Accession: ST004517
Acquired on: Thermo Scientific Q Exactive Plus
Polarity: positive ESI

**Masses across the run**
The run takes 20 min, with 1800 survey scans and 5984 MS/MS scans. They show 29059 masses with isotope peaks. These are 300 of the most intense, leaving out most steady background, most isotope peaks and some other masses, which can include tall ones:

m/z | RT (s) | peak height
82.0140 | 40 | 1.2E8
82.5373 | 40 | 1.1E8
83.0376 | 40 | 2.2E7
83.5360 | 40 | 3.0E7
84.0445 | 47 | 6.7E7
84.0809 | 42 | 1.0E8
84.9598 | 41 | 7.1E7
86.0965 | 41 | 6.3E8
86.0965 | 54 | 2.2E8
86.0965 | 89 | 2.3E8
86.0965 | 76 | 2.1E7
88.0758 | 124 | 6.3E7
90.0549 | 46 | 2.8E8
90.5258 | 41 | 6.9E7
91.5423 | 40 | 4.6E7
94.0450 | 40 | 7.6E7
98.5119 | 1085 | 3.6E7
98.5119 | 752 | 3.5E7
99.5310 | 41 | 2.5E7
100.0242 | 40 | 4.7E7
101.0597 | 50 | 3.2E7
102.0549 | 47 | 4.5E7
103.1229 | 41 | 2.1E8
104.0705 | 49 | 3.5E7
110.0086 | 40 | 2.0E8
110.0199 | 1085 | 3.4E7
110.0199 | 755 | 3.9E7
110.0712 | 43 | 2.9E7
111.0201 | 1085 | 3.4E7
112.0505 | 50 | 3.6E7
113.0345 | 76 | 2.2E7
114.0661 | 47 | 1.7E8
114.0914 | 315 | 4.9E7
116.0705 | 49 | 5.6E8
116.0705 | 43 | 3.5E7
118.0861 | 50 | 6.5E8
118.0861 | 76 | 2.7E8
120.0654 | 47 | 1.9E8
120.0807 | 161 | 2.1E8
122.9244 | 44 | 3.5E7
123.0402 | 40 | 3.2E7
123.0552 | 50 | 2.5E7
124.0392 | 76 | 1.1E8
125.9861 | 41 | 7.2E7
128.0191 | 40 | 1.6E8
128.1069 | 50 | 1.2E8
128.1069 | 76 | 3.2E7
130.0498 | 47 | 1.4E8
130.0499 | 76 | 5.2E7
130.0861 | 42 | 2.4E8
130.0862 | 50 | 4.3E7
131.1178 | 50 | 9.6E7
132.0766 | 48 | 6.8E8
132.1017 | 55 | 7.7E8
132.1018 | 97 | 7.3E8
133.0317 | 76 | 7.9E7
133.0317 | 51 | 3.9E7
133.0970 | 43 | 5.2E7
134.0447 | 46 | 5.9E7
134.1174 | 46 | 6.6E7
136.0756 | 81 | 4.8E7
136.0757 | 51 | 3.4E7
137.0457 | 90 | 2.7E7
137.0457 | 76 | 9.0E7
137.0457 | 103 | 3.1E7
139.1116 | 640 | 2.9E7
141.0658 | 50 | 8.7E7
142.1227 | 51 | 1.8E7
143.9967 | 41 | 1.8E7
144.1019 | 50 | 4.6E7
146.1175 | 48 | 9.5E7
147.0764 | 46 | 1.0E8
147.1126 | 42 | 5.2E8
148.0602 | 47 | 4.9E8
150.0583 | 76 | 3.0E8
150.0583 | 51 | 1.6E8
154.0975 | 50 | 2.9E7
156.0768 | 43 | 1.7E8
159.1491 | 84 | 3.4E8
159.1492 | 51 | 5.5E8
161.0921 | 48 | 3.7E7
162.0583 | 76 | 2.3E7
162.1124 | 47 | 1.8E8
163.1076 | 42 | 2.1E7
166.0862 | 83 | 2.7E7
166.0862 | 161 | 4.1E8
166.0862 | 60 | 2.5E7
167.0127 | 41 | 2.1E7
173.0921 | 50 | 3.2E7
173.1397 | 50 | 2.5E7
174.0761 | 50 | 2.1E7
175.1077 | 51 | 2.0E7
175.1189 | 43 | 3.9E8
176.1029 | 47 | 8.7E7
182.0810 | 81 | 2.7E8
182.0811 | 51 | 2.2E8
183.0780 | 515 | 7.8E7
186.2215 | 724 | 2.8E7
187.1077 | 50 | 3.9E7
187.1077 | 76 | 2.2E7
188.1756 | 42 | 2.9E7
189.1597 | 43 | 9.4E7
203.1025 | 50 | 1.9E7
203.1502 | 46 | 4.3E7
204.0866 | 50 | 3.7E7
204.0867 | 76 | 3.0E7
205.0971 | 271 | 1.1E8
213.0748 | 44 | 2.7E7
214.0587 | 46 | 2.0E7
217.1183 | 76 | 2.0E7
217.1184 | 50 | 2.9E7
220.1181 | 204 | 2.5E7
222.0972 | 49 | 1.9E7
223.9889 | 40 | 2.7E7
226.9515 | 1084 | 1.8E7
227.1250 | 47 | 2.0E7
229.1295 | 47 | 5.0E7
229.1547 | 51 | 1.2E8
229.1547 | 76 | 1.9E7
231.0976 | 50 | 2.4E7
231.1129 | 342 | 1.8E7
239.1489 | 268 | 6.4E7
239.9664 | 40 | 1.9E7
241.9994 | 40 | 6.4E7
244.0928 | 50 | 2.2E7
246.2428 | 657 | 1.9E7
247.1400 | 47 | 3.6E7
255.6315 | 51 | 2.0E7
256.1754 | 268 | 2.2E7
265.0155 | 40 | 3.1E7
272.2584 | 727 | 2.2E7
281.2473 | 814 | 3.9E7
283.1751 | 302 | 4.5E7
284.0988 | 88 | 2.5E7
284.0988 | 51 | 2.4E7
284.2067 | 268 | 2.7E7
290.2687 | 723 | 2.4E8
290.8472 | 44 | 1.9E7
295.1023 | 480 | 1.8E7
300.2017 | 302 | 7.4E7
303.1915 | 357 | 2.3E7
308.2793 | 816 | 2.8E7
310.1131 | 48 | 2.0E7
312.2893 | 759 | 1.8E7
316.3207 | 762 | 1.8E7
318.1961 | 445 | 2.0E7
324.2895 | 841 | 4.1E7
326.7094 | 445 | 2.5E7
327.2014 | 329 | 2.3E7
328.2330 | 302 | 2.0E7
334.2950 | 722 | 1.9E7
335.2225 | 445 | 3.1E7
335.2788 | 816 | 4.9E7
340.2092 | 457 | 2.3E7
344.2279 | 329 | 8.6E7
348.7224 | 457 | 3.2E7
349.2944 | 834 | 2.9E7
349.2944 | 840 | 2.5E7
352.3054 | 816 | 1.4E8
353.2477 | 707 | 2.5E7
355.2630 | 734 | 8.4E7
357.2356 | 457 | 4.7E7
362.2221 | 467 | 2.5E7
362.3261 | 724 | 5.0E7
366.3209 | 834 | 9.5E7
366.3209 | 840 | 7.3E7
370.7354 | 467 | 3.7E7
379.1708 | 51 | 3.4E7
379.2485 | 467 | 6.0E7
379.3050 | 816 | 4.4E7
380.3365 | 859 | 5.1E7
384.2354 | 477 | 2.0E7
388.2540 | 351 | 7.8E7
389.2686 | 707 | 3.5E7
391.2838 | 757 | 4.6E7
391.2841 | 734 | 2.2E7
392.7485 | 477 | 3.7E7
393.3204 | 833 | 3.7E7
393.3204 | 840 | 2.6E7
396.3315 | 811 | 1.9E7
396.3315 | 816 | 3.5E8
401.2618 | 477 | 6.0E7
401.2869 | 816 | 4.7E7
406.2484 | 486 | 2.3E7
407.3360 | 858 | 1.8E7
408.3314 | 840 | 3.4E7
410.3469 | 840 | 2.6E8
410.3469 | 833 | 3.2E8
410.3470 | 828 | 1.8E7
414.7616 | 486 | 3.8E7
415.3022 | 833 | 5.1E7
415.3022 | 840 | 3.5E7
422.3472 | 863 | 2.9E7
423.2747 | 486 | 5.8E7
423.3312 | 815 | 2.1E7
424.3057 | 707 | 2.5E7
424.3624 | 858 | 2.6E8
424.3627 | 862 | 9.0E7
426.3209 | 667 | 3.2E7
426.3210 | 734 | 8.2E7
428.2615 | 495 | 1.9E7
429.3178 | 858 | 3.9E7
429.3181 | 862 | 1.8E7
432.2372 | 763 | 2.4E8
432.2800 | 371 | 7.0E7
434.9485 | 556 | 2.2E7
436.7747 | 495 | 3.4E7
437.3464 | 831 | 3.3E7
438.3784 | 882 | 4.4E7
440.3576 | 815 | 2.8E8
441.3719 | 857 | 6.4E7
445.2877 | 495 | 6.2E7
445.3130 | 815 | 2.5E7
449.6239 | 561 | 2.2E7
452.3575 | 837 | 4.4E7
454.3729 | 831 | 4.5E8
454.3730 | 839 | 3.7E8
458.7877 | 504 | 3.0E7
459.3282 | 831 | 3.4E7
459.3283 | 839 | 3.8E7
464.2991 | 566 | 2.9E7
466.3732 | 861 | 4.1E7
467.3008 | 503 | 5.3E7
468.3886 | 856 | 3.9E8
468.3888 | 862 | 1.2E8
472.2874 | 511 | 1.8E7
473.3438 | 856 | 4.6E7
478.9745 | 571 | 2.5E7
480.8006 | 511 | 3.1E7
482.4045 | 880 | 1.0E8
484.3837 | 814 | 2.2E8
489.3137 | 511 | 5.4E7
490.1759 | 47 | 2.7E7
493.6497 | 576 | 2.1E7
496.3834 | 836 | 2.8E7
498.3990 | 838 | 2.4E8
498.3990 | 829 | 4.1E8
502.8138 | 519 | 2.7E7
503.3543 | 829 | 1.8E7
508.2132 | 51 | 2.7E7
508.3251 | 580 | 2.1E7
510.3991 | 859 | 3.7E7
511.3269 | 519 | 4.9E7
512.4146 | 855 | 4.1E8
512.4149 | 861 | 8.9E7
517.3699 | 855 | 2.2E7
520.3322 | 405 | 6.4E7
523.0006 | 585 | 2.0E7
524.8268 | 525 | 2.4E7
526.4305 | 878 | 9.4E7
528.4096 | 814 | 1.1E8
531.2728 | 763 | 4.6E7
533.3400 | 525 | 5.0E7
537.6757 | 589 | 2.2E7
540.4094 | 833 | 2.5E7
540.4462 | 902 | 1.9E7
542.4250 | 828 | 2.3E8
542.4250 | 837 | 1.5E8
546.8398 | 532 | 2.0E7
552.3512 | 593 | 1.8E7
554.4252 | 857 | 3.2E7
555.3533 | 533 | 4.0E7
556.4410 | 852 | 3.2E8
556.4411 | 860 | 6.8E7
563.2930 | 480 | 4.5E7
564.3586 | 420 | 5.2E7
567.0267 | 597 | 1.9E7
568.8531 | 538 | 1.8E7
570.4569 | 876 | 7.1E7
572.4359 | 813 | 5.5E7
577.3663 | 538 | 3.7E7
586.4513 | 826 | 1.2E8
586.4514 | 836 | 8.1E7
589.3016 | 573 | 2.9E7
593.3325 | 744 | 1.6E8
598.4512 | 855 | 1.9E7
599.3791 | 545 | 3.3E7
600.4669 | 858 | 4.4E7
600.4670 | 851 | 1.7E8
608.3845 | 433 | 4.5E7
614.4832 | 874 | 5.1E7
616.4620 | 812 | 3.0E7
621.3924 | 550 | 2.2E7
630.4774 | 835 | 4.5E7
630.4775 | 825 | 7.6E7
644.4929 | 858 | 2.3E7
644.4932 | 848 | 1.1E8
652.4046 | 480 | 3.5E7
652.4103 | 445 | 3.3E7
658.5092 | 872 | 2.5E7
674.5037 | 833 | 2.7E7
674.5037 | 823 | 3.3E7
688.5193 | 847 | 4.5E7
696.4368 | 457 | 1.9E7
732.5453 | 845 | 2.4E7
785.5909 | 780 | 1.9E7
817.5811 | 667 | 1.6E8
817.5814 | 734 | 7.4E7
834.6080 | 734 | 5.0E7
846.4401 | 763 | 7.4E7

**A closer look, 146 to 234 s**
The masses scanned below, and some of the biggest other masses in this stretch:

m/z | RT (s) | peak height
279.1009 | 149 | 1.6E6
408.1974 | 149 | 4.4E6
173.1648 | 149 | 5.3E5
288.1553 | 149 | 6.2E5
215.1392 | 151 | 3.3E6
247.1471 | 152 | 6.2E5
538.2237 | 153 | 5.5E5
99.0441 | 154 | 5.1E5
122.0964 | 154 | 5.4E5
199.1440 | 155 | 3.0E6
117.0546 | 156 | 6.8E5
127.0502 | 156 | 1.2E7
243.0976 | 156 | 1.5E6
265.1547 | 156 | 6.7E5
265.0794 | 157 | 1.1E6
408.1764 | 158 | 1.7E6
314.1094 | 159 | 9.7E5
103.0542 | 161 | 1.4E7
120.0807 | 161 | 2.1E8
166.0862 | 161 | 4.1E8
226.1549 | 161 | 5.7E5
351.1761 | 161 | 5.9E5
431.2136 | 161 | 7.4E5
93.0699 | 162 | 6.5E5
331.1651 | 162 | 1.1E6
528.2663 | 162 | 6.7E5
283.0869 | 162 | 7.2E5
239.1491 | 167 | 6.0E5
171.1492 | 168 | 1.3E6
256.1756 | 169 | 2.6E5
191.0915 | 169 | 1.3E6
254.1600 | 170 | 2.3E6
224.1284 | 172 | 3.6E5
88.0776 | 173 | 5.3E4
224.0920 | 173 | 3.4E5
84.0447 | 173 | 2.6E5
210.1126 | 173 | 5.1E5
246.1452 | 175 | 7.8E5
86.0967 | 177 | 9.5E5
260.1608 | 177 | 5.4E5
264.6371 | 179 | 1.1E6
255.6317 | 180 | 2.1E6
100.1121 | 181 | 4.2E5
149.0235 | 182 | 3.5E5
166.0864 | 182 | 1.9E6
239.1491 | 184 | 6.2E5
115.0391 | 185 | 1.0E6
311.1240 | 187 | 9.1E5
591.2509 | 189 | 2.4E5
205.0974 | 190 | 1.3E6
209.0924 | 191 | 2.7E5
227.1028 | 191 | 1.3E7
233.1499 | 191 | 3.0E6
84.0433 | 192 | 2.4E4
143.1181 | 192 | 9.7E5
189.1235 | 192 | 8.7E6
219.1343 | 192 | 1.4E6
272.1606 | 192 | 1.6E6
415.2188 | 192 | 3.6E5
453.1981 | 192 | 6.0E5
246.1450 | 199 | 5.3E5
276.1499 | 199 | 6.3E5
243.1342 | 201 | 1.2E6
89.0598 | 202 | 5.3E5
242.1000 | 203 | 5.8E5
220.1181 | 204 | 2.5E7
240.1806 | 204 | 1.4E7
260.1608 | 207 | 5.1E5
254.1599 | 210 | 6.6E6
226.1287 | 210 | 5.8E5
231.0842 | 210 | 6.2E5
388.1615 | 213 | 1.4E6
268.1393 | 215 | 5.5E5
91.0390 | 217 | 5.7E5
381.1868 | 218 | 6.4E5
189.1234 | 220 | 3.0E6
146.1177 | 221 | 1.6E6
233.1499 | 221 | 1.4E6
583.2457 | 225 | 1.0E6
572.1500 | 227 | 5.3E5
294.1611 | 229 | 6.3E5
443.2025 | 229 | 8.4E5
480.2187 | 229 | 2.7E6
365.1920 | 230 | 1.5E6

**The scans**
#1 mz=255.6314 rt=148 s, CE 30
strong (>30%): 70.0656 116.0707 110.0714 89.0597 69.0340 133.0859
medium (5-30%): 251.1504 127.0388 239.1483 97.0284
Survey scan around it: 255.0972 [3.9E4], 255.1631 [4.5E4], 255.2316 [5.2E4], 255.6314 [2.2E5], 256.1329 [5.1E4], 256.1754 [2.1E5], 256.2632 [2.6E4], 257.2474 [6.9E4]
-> Formula: undetermined. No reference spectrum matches. The spectrum may be mixed.

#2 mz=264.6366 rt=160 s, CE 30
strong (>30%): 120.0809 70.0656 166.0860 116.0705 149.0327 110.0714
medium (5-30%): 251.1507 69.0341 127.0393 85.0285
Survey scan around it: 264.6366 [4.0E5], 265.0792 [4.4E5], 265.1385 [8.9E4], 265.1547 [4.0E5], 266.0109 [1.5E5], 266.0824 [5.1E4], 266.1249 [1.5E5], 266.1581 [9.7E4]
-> Formula: undetermined. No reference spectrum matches. The spectrum may be mixed.

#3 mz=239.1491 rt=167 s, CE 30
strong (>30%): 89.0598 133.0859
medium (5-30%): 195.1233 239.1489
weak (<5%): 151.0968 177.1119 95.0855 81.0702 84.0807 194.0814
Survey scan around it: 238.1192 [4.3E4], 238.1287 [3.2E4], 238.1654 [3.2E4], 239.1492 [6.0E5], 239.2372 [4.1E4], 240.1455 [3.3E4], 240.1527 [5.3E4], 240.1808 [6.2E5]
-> Ion formula C10H23O6+; adduct and structure open. Estimated probability 1.00. Likely class: Organooxygen compounds.
Annotated peaks: 89.0598 C4H9O2+ (C6H14O4 lost); 151.0968 C6H15O4+ (C4H8O2 lost); 195.1233 C8H19O5+ (C2H4O lost); 239.1489 C10H23O6+ precursor

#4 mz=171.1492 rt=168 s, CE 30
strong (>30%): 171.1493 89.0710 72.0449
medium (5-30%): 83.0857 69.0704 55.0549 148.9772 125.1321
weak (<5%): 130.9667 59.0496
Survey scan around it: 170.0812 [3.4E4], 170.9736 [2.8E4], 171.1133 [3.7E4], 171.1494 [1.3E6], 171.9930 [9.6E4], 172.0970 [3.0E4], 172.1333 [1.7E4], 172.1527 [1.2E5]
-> Likely formula C9H18N2O ([M+H]+, ion C9H19N2O+). Estimated probability 0.89.
Possible structures for C9H18N2O [M+H]+ (probability): 0.27 3-Cyclohexyl-1,1-dimethylurea, CN(C)C(=O)NC1CCCCC1; 0.73 not listed
Annotated peaks: 55.0549 C4H7+ (C5H12N2O lost); 69.0704 C5H9+ (C4H10N2O lost); 72.0449 C3H6NO+ (C6H13N lost); 83.0857 C6H11+ (C3H8N2O lost); 89.0710 C3H9N2O+ (C6H10 lost); 171.1493 C9H19N2O+ precursor

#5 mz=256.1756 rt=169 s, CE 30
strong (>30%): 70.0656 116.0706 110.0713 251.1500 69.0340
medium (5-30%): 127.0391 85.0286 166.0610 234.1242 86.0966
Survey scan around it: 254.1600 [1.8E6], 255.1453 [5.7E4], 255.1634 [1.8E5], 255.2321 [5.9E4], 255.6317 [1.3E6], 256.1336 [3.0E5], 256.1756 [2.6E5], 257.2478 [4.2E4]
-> Ion formula C10H26NO6+; adduct and structure open. Another ion of the same compound would help confirm this. Estimated probability 0.91.
Annotated peaks: 69.0340 C4H5O+; 85.0286 C4H5O2+; 127.0391 C6H7O3+

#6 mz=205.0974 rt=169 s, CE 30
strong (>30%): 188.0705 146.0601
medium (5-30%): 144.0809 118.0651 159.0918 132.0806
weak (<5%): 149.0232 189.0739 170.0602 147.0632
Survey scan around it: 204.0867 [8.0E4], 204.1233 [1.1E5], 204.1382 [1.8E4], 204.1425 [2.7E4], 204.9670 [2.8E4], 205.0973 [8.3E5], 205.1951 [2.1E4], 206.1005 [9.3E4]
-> Tryptophan, C11H12N2O2, [M+H]+, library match (level 2). SMILES NC(Cc1c[nH]c2ccccc12)C(=O)O Could also be O=C(O)CNCc1c[nH]c2ccccc12. (Indoles and derivatives).
Annotated peaks: 118.0651 C8H8N+ (C3H5NO2 lost); 132.0806 C9H10N+ (C2H3NO2 lost); 144.0809 C10H10N+ (CH3NO2 lost); 146.0601 C9H8NO+ (C2H5NO lost); 159.0918 C10H11N2+ (CH2O2 lost); 170.0602 C11H8NO+ (H2O + NH3 lost); 188.0705 C11H10NO2+ (NH3 lost)

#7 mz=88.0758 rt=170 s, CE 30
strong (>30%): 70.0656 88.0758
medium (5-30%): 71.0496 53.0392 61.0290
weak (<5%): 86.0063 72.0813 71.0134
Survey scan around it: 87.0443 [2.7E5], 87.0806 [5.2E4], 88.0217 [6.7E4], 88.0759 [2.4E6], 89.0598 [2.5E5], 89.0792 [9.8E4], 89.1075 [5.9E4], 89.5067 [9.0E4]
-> Likely formula C4H9NO ([M+H]+, ion C4H10NO+). Estimated probability 0.95.
Possible structures for C4H9NO [M+H]+ (probability): 0.13 3-iminobutan-2-ol, CC(=N)C(C)O; 0.08 4-iminobutan-2-ol, CC(O)CC=N; 0.05 4-iminobutan-1-ol, N=CCCCO; 0.74 not listed
Annotated peaks: 53.0392 C4H5+ (H2O + NH3 lost); 70.0656 C4H8N+ (H2O lost); 71.0496 C4H7O+ (NH3 lost); 88.0758 C4H10NO+ precursor

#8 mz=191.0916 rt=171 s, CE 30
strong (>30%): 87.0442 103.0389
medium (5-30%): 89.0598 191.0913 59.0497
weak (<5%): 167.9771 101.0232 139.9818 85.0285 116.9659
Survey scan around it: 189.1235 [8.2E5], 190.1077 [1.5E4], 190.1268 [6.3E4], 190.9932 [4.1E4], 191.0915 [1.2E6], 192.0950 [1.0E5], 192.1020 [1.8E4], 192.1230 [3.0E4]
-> Ion formula C8H15O5+; adduct and structure open. Estimated probability 0.99.
Annotated peaks: 59.0497 C3H7O+ (C5H8O4 lost); 87.0442 C4H7O2+ (C4H8O3 lost); 89.0598 C4H9O2+ (C4H6O3 lost); 103.0389 C4H7O3+ (C4H8O2 lost); 191.0913 C8H15O5+ precursor

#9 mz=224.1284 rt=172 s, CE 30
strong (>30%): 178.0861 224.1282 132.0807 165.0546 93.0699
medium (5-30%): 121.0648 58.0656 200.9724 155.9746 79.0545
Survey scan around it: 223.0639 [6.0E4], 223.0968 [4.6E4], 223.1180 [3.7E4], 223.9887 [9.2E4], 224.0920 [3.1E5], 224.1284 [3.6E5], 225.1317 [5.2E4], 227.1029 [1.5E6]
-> Ion formula C12H18NO3+; adduct and structure open. Estimated probability 0.97.
Annotated peaks: 58.0656 C3H8N+ (C9H10O3 lost); 79.0545 C6H7+ (C6H11NO3 lost); 93.0699 C7H9+ (C5H9NO3 lost); 121.0648 C8H9O+ (C4H9NO2 lost); 132.0807 C9H10N+ (C3H8O3 lost); 165.0546 C9H9O3+ (C3H9N lost); 178.0861 C10H12NO2+ (C2H6O lost); 224.1282 C12H18NO3+ precursor

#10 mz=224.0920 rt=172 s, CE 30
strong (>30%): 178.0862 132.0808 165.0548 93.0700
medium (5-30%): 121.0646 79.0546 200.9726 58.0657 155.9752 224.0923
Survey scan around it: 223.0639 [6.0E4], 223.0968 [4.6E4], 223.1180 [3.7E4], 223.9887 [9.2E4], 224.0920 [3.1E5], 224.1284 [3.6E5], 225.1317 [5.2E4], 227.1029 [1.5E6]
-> Likely formula C11H13NO4 ([M+H]+, ion C11H14NO4+). Estimated probability 0.95. Likely class: Carboxylic acids and derivatives.
Annotated peaks: 58.0657 C3H8N+ (C8H6O4 lost); 79.0546 C6H7+ (C5H7NO4 lost); 93.0700 C7H9+ (C4H5NO4 lost); 121.0646 C8H9O+ (C3H5NO3 lost); 132.0808 C9H10N+ (C2H4O4 lost); 165.0548 C9H9O3+ (C2H5NO lost); 178.0862 C10H12NO2+ (CH2O2 lost); 224.0923 C11H14NO4+ precursor

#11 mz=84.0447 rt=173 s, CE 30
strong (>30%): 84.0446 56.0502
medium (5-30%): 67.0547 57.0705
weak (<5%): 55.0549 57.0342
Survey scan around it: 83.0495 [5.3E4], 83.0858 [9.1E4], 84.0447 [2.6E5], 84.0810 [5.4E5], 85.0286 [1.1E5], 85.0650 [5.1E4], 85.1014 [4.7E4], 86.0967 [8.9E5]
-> Ion formula C4H6NO+; adduct and structure open. Possibly formed in the source. Estimated probability 0.99.
Annotated peaks: 56.0502 C3H6N+ (CO lost); 57.0342 C3H5O+ (HCN lost); 84.0446 C4H6NO+ precursor

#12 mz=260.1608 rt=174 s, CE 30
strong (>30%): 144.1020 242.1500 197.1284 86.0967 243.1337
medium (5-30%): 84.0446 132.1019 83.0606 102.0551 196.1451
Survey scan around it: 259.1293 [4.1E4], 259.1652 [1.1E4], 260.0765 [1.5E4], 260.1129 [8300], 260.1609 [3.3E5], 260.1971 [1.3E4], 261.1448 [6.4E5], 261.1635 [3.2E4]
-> [M+H]+ of C11H21N3O4; a weak lead is Gln-Leu, CC(C)CC(NC(=O)C(N)CCC(N)=O)C(=O)O or something close to it. Estimated probability 0.51. Likely class: Carboxylic acids and derivatives.
Possible structures for C11H21N3O4 [M+H]+ (probability): 0.32 Gln-Leu, CC(C)CC(NC(=O)C(N)CCC(N)=O)C(=O)O; 0.05 Gln-Ile, CCC(C)C(NC(=O)C(N)CCC(N)=O)C(=O)O; 0.63 not listed
Annotated peaks: 83.0606 C4H7N2+ (C7H15NO4 lost); 84.0446 C4H6NO+ (C7H16N2O3 lost); 86.0967 C5H12N+ (C6H10N2O4 lost); 102.0551 C4H8NO2+ (C7H14N2O2 lost); 132.1019 C6H14NO2+ (C5H8N2O2 lost); 144.1020 C7H14NO2+ (C4H8N2O2 lost); 196.1451 C10H18N3O+ (CH2O2 + H2O lost); 197.1284 C10H17N2O2+ (CH5NO2 lost); 242.1500 C11H20N3O3+ (H2O lost); 243.1337 C11H19N2O4+ (NH3 lost)

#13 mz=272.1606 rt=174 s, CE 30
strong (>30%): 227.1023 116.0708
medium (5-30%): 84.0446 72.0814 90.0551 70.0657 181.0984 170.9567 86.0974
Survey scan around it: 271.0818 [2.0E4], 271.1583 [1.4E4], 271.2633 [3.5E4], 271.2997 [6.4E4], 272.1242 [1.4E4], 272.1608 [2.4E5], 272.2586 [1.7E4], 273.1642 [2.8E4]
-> Ion formula probably C12H22N3O4+. Another ion of the same compound would help confirm this. Estimated probability 0.69.
Annotated peaks: 70.0657 C4H8N+; 72.0814 C4H10N+; 84.0446 C4H6NO+ (C8H16N2O3 lost); 86.0974 C5H12N+ (C7H10N2O4 lost); 90.0551 C3H8NO2+ (C9H14N2O2 lost); 116.0708 C5H10NO2+ (C7H12N2O2 lost); 227.1023 C10H15N2O4+ (C2H7N lost)

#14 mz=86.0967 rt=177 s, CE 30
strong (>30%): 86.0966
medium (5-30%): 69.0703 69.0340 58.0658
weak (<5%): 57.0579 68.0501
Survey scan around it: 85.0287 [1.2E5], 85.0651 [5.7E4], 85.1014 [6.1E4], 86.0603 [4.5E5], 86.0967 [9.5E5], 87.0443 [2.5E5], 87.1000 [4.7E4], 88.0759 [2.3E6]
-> Ion formula C5H12N+; adduct and structure open. Possibly formed in the source. Estimated probability 0.99.
Annotated peaks: 58.0658 C3H8N+ (C2H4 lost); 69.0703 C5H9+ (NH3 lost); 86.0966 C5H12N+ precursor

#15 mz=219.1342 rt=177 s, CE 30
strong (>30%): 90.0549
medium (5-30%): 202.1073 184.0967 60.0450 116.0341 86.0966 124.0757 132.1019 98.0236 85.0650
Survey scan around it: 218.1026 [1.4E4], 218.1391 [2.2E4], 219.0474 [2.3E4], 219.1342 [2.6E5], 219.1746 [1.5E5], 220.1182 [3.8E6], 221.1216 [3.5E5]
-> Likely formula C9H18N2O4 ([M+H]+, ion C9H19N2O4+). Estimated probability 0.96. Likely class: Carboxylic acids and derivatives.
Possible structures for C9H18N2O4 [M+H]+ (probability): 0.47 Pantothenamide, CC(C)(CO)C(O)C(=O)NCCC(N)=O; 0.04 CC(C)(CN)C(O)C(=O)NCCC(=O)O; 0.49 not listed
Annotated peaks: 60.0450 C2H6NO+ (C7H13NO3 lost); 85.0650 C5H9O+ (C4H10N2O3 lost); 86.0966 C5H12N+ (C4H7NO4 lost); 90.0549 C3H8NO2+ (C6H11NO2 lost); 98.0236 C4H4NO2+; 116.0341 C4H6NO3+ (C5H13NO lost); 124.0757 C7H10NO+; 132.1019 C6H14NO2+ (C3H5NO2 lost); 184.0967 C9H14NO3+ (H2O + NH3 lost); 202.1073 C9H16NO4+ (NH3 lost)

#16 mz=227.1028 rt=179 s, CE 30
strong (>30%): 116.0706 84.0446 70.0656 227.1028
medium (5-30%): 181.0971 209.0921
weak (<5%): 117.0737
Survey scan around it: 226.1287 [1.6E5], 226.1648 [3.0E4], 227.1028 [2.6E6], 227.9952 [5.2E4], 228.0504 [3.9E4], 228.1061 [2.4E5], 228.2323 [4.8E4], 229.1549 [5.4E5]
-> C10H14N2O4, seen as [M+H]+. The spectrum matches PyroGlu-Pro, O=C1CCC(C(=O)N2CCCC2C(=O)O)N1 (MSI level 2). Belongs to Carboxylic acids and derivatives.
Annotated peaks: 70.0656 C4H8N+ pyrrolinium (proline/pyrrolidine immonium); 84.0446 C4H6NO+ (*C1CCC(=O)N1); 116.0706 C5H10NO2+ (C5H5NO2 lost); 181.0971 C9H13N2O2+ (CH2O2 lost); 209.0921 C10H13N2O3+ (H2O lost); 227.1028 C10H15N2O4+ precursor

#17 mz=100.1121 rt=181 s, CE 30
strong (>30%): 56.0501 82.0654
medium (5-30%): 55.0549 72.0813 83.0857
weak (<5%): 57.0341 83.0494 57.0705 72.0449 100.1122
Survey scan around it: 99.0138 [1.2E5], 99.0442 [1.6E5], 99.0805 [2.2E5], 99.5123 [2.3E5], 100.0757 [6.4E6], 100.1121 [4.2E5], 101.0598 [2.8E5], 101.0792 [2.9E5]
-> Likely formula C6H13N ([M+H]+, ion C6H14N+). Estimated probability 1.00.
Possible structures for C6H13N [M+H]+ (probability): 0.21 Cyclohexylamine, NC1CCCCC1; 0.08 4-Methylpiperidine, CC1CCNCC1; 0.03 Hexamethyleneimine, C1CCCNCC1; 0.68 not listed
Annotated peaks: 55.0549 C4H7+ (C2H7N lost); 56.0501 C3H6N+ (C3H8 lost); 72.0813 C4H10N+ (C2H4 lost); 83.0857 C6H11+ (NH3 lost); 100.1122 C6H14N+ precursor

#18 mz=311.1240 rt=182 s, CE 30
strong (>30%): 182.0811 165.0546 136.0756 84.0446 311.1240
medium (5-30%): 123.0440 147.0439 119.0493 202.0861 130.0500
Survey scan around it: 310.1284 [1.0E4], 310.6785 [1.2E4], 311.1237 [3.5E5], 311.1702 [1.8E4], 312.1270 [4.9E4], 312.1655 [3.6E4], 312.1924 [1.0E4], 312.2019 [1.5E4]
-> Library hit: Glutamyltyrosine; C14H18N2O6; [M+H]+; N(=C(O)CCC(N)C(=O)O)C(Cc1ccc(O)cc1)C(=O)O. Belongs to Organic acids and derivatives > Carboxylic acids and derivatives.
Annotated peaks: 84.0446 C4H6NO+; 119.0493 C8H7O+ (C6H12N2O5 lost); 123.0440 C7H7O2+ (C7H12N2O4 lost); 130.0500 C5H8NO3+ (C9H11NO3 lost); 136.0756 C8H10NO+ tyrosine immonium; 147.0439 C9H7O2+ (C5H12N2O4 lost); 165.0546 C9H9O3+ (*C(Cc1ccc(O)cc1)C(=O)O); 182.0811 C9H12NO3+ (C5H7NO3 lost); 202.0861 C12H12NO2+ (C2H7NO4 lost); 311.1240 C14H19N2O6+ precursor

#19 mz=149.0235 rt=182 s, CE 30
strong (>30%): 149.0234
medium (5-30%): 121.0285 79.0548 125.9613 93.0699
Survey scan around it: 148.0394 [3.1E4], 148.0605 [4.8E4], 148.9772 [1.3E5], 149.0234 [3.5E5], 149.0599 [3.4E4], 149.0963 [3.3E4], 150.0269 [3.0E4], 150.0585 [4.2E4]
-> Ion formula C8H5O3+; adduct and structure open. Estimated probability 0.93.
Annotated peaks: 121.0285 C7H5O2+ (CO lost); 149.0234 C8H5O3+ precursor

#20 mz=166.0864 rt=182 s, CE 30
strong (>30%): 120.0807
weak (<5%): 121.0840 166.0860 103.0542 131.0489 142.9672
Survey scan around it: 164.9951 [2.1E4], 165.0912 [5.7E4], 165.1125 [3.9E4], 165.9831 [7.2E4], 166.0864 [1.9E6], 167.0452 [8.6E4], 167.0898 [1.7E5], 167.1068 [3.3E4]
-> [M+H]+ of C9H11NO2: Phenylalanine, NC(Cc1ccccc1)C(=O)O. Estimated probability 0.93. Likely class: Carboxylic acids and derivatives.
Possible structures for C9H11NO2 [M+H]+ (probability): 0.93 Phenylalanine, NC(Cc1ccccc1)C(=O)O; 0.07 not listed
Annotated peaks: 120.0807 C8H10N+ phenylalanine immonium; 166.0860 C9H12NO2+ precursor

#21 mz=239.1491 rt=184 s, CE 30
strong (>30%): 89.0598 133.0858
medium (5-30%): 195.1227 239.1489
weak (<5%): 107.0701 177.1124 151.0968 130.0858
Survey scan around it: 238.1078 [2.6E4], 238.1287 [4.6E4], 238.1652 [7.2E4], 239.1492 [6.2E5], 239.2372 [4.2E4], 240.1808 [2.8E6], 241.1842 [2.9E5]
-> Ion formula C10H23O6+; adduct and structure open. Estimated probability 1.00. Likely class: Organooxygen compounds. Possibly formed in the source.
Annotated peaks: 89.0598 C4H9O2+ (C6H14O4 lost); 107.0701 C4H11O3+ (C6H12O3 lost); 177.1124 C8H17O4+ (C2H6O2 lost); 195.1227 C8H19O5+ (C2H4O lost); 239.1489 C10H23O6+ precursor

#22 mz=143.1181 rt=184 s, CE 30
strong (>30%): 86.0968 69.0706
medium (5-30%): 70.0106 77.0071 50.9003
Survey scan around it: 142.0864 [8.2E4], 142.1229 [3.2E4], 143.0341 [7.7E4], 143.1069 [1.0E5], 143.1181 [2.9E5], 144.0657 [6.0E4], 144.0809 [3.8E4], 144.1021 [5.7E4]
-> Ion formula probably C7H15N2O+. Estimated probability 0.88. The spectrum may be mixed.
Annotated peaks: 69.0706 C5H9+ (C2H6N2O lost); 86.0968 C5H12N+ (C2H3NO lost)

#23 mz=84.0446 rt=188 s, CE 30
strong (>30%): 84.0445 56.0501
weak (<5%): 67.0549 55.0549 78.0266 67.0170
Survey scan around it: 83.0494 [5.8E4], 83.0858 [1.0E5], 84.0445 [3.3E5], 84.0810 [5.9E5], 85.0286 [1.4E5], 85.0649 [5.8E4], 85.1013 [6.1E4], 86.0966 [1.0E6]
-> Ion formula C4H6NO+; adduct and structure open. Possibly formed in the source. Estimated probability 0.99.
Annotated peaks: 56.0501 C3H6N+ (CO lost); 67.0170 C4H3O+ (NH3 lost); 84.0445 C4H6NO+ precursor

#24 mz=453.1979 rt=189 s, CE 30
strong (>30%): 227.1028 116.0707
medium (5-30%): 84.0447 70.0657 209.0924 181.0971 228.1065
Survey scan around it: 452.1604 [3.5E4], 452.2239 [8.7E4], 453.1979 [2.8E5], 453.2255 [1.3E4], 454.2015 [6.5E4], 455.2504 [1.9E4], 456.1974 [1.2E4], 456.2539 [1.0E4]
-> Elutes with scan 16, and together they fit one molecule, C10H14N2O4, as [M+H]+ there and [2M+H]+ here. The ion is then C20H29N4O8+.
Annotated peaks: 70.0657 C4H8N+; 84.0447 C4H6NO+; 116.0707 C5H10NO2+; 181.0971 C9H13N2O2+; 209.0924 C10H13N2O3+; 227.1028 C10H15N2O4+

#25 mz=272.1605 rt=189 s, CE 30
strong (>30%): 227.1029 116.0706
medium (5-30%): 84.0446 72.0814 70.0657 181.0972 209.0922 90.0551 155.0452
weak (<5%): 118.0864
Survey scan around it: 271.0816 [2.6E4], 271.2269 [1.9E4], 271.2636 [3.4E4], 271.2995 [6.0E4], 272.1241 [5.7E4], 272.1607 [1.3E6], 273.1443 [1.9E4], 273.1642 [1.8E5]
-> Ion formula probably C12H22N3O4+. Estimated probability 0.59.
Annotated peaks: 70.0657 C4H8N+; 72.0814 C4H10N+; 84.0446 C4H6NO+ (C8H16N2O3 lost); 90.0551 C3H8NO2+ (C9H14N2O2 lost); 116.0706 C5H10NO2+ (C7H12N2O2 lost); 118.0864 C5H12NO2+ (C7H10N2O2 lost); 155.0452 C6H7N2O3+ (C6H15NO lost); 181.0972 C9H13N2O2+ (C3H9NO2 lost); 209.0922 C10H13N2O3+; 227.1029 C10H15N2O4+ (C2H7N lost)

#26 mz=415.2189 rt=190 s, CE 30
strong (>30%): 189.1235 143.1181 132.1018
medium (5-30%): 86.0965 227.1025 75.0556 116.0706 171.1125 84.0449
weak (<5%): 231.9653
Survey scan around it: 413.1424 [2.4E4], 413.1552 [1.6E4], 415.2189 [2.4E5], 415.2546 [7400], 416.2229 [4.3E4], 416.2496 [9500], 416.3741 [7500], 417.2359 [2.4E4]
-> Likely formula C18H30N4O7 ([M+H]+, ion C18H31N4O7+). Estimated probability 0.95. Likely class: Polypeptides.
Annotated peaks: 75.0556 C2H7N2O+; 84.0449 C4H6NO+; 86.0965 C5H12N+; 116.0706 C5H10NO2+; 132.1018 C6H14NO2+; 143.1181 C7H15N2O+; 171.1125 C8H15N2O2+; 189.1235 C8H17N2O3+; 227.1025 C10H15N2O4+ (C8H16N2O3 lost)

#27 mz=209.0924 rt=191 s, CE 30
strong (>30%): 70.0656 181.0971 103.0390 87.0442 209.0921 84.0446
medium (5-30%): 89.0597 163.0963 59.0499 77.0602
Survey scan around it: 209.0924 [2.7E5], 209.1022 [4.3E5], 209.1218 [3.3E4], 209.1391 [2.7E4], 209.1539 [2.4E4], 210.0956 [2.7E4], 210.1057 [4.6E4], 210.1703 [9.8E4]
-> This mass peaks at the same time as that of scan 16, and together they fit one molecule, C10H14N2O4, as [M+H]+ there and [M+H-H2O]+ here. That would make the ion C10H13N2O3+.
Possible structures (probability): 0.23 1,7-diazatricyclo[7.3.0.03,7]dodecane-2,6,8-trione, O=C1C2CCC(=O)N2C(=O)C2CCCN12 as [M+H]+; 0.06 Cyclo(Pro-Glu), O=C(O)CCC1NC(=O)C2CCCN2C1=O as [M+H-H2O]+; 0.03 PyroGlu-Pro, O=C1CCC(C(=O)N2CCCC2C(=O)O)N1 as [M+H-H2O]+; 0.68 not listed
Annotated peaks: 59.0499 C3H7O+ (C7H6N2O2 lost); 70.0656 C4H8N+ (C6H5NO3 lost); 77.0602 C3H9O2+ (C7H4N2O lost); 84.0446 C4H6NO+ (C6H7NO2 lost); 87.0442 C4H7O2+ (C6H6N2O lost); 89.0597 C4H9O2+ (C6H4N2O lost); 103.0390 C4H7O3+ (C6H6N2 lost); 181.0971 C9H13N2O2+ (CO lost); 209.0921 C10H13N2O3+ precursor

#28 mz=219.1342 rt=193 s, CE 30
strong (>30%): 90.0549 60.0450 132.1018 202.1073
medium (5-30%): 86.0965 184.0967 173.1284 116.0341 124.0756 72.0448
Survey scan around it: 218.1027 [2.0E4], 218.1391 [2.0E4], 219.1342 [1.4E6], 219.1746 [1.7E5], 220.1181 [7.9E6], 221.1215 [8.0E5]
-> Likely formula C9H18N2O4 ([M+H]+, ion C9H19N2O4+). Estimated probability 0.96. Likely class: Carboxylic acids and derivatives.
Possible structures for C9H18N2O4 [M+H]+ (probability): 0.47 Pantothenamide, CC(C)(CO)C(O)C(=O)NCCC(N)=O; 0.04 CC(C)(CN)C(O)C(=O)NCCC(=O)O; 0.49 not listed
Annotated peaks: 60.0450 C2H6NO+ (C7H13NO3 lost); 72.0448 C3H6NO+ (C6H13NO3 lost); 86.0965 C5H12N+ (C4H7NO4 lost); 90.0549 C3H8NO2+ (C6H11NO2 lost); 116.0341 C4H6NO3+ (C5H13NO lost); 124.0756 C7H10NO+; 132.1018 C6H14NO2+ (C3H5NO2 lost); 173.1284 C8H17N2O2+ (CH2O2 lost); 184.0967 C9H14NO3+ (H2O + NH3 lost); 202.1073 C9H16NO4+ (NH3 lost)

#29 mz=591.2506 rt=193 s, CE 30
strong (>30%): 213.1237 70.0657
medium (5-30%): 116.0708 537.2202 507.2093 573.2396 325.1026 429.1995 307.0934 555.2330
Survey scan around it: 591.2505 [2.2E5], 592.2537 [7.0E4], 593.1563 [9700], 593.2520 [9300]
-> Precursor loses H2O to 573.2396, 3 H2O to 537.2202. Low-mass fragments fit 116.0708 C5H10NO2+, 70.0657 C4H8N+. Formula candidates: C33H39N2O6S+ 0.13. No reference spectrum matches.

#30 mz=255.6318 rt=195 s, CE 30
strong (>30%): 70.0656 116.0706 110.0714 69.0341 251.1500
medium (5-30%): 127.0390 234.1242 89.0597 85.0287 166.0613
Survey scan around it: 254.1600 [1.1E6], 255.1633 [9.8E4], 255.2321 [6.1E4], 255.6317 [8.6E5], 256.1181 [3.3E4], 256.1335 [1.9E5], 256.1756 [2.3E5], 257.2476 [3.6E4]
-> Formula: undetermined. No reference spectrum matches.

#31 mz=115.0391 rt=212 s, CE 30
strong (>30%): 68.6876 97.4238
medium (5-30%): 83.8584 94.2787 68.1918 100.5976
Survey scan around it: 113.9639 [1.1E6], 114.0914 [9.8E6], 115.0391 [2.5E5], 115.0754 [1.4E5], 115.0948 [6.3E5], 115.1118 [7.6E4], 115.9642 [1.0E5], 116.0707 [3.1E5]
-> Ion formula probably C5H7O3+. Possibly formed in the source. Some main peaks are unassigned, so the spectrum may be mixed. The spectrum may be mixed.

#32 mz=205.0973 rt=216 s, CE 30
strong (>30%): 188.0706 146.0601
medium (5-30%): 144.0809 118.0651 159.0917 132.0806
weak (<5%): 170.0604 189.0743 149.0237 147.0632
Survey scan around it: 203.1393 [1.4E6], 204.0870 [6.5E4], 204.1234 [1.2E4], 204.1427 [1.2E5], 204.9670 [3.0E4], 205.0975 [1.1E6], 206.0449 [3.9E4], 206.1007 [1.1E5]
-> Putatively Tryptophan (C11H12N2O2, [M+H]+): NC(Cc1c[nH]c2ccccc12)C(=O)O The spectrum does not separate it from O=C(O)CNCc1c[nH]c2ccccc12. Compound class: Organoheterocyclic compounds / Indoles and derivatives.
Annotated peaks: 118.0651 C8H8N+ (C3H5NO2 lost); 132.0806 C9H10N+ (C2H3NO2 lost); 144.0809 C10H10N+ (CH3NO2 lost); 146.0601 C9H8NO+ (C2H5NO lost); 159.0917 C10H11N2+ (CH2O2 lost); 170.0604 C11H8NO+ (H2O + NH3 lost); 188.0706 C11H10NO2+ (NH3 lost)

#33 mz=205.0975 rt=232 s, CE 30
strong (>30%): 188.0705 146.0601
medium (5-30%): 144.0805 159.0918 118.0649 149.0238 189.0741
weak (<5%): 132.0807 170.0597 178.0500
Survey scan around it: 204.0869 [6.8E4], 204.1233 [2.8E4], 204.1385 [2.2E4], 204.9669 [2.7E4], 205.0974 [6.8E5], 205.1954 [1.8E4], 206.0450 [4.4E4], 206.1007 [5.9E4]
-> [M+H]+ of Tryptophan (C11H12N2O2); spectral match. NC(Cc1c[nH]c2ccccc12)C(=O)O The isomer O=C(O)CNCc1c[nH]c2ccccc12 fits about as well. Belongs to Indoles and derivatives.
Annotated peaks: 118.0649 C8H8N+ (C3H5NO2 lost); 132.0807 C9H10N+ (C2H3NO2 lost); 144.0805 C10H10N+ (CH3NO2 lost); 146.0601 C9H8NO+ (C2H5NO lost); 159.0918 C10H11N2+ (CH2O2 lost); 170.0597 C11H8NO+ (H2O + NH3 lost); 188.0705 C11H10NO2+ (NH3 lost)

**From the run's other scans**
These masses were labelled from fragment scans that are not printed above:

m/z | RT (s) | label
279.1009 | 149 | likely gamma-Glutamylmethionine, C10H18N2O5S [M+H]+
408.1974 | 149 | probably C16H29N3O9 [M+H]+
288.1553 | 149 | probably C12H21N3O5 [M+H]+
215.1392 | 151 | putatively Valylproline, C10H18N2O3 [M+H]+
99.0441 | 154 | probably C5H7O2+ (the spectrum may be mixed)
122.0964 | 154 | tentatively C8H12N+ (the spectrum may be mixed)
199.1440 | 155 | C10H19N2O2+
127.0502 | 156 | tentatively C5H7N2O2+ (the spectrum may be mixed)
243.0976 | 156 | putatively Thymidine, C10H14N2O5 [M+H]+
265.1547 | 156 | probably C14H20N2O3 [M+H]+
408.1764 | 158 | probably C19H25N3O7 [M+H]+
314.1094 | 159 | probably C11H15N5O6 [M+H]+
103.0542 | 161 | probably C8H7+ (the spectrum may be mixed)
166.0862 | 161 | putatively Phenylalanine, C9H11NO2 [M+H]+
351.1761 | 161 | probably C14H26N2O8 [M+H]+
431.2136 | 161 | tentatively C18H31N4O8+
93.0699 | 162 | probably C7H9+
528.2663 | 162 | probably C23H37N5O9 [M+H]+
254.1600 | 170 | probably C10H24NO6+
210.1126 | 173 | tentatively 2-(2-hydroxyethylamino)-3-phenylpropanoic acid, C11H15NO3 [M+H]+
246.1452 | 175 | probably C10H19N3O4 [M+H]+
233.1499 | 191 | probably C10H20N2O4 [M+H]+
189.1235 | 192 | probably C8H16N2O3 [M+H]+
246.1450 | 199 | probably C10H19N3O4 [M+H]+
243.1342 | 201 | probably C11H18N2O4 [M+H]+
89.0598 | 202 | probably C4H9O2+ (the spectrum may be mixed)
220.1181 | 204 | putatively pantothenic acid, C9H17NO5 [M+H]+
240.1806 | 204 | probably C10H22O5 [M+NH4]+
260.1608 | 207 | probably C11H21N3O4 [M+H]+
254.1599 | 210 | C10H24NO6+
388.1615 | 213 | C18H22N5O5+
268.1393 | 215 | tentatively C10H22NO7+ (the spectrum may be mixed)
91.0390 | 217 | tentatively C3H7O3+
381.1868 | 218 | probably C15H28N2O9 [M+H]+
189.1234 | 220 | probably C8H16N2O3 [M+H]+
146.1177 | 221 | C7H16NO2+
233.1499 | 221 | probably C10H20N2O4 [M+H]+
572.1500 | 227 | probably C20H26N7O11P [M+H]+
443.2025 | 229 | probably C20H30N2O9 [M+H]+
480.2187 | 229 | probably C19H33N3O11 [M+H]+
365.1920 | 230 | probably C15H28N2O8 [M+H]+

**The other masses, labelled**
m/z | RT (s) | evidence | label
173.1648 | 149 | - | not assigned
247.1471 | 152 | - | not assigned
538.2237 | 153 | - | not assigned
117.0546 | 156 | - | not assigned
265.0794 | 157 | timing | probably [M+Na]+ of the molecule that gives 243.0976 (putatively Thymidine)
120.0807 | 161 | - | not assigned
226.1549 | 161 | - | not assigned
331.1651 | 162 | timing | probably [2M+H]+ of the molecule that gives 166.0862 (putatively Phenylalanine)
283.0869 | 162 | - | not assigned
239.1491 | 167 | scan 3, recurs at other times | C10H23O6+ (perhaps background, or a peak's tail)
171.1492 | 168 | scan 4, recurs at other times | probably C9H18N2O [M+H]+ (perhaps background, or a peak's tail)
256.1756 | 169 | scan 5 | probably C10H26NO6+
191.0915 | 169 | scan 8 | C8H15O5+
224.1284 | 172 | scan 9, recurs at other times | C12H18NO3+ (perhaps background, or a peak's tail)
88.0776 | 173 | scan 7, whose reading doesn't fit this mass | not assigned
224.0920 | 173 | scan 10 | probably C11H13NO4 [M+H]+
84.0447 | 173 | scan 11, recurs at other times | C4H6NO+ (perhaps background, or a peak's tail)
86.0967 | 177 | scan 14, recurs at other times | C5H12N+ (perhaps background, or a peak's tail)
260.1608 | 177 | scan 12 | tentatively Gln-Leu or an isomer, C11H21N3O4 [M+H]+
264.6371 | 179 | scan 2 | not assigned
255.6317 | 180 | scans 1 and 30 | not assigned
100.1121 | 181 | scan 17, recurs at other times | probably C6H13N [M+H]+ (perhaps background, or a peak's tail)
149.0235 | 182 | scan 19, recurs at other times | C8H5O3+ (perhaps background, or a peak's tail)
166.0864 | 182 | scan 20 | Phenylalanine, C9H11NO2 [M+H]+
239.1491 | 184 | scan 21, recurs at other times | C10H23O6+ (perhaps background, or a peak's tail)
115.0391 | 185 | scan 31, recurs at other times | tentatively C5H7O3+ (the spectrum may be mixed) (perhaps background, or a peak's tail)
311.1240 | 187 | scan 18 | putatively Glutamyltyrosine, C14H18N2O6 [M+H]+
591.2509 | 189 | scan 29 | not assigned
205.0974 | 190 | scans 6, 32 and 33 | putatively Tryptophan or an isomer, C11H12N2O2 [M+H]+
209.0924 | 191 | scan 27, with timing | probably [M+H-H2O]+ of the molecule that gives 227.1028 (putatively PyroGlu-Pro)
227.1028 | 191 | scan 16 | putatively PyroGlu-Pro, C10H14N2O4 [M+H]+
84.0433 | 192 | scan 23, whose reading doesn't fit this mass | not assigned
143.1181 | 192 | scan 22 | tentatively C7H15N2O+ (the spectrum may be mixed)
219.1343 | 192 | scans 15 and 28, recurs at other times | probably C9H18N2O4 [M+H]+ (perhaps background, or a peak's tail)
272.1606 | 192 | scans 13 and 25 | tentatively C12H22N3O4+
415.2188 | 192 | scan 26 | probably C18H30N4O7 [M+H]+
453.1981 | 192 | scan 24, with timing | probably [2M+H]+ of the molecule that gives 227.1028 (putatively PyroGlu-Pro)
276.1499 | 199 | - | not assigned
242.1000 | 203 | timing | probably [M+Na]+ of the molecule that gives 220.1181 (putatively pantothenic acid)
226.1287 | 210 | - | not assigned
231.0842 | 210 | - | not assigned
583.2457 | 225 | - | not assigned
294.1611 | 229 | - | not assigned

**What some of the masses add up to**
- At 156 s, 2 masses probably come from one molecule, putatively Thymidine (C10H14N2O5): 243.0976 [M+H]+ and 265.0794 [M+Na]+.
- At 161 s, 2 masses probably come from one molecule, putatively Phenylalanine (C9H11NO2): 166.0862 [M+H]+ and 331.1651 [2M+H]+.
- At 191 s, 3 masses probably come from one molecule, putatively PyroGlu-Pro (C10H14N2O4): 227.1028 [M+H]+, 209.0924 [M+H-H2O]+ and 453.1981 [2M+H]+.
- At 204 s, 2 masses probably come from one molecule, putatively pantothenic acid (C9H17NO5): 220.1181 [M+H]+ and 242.1000 [M+Na]+.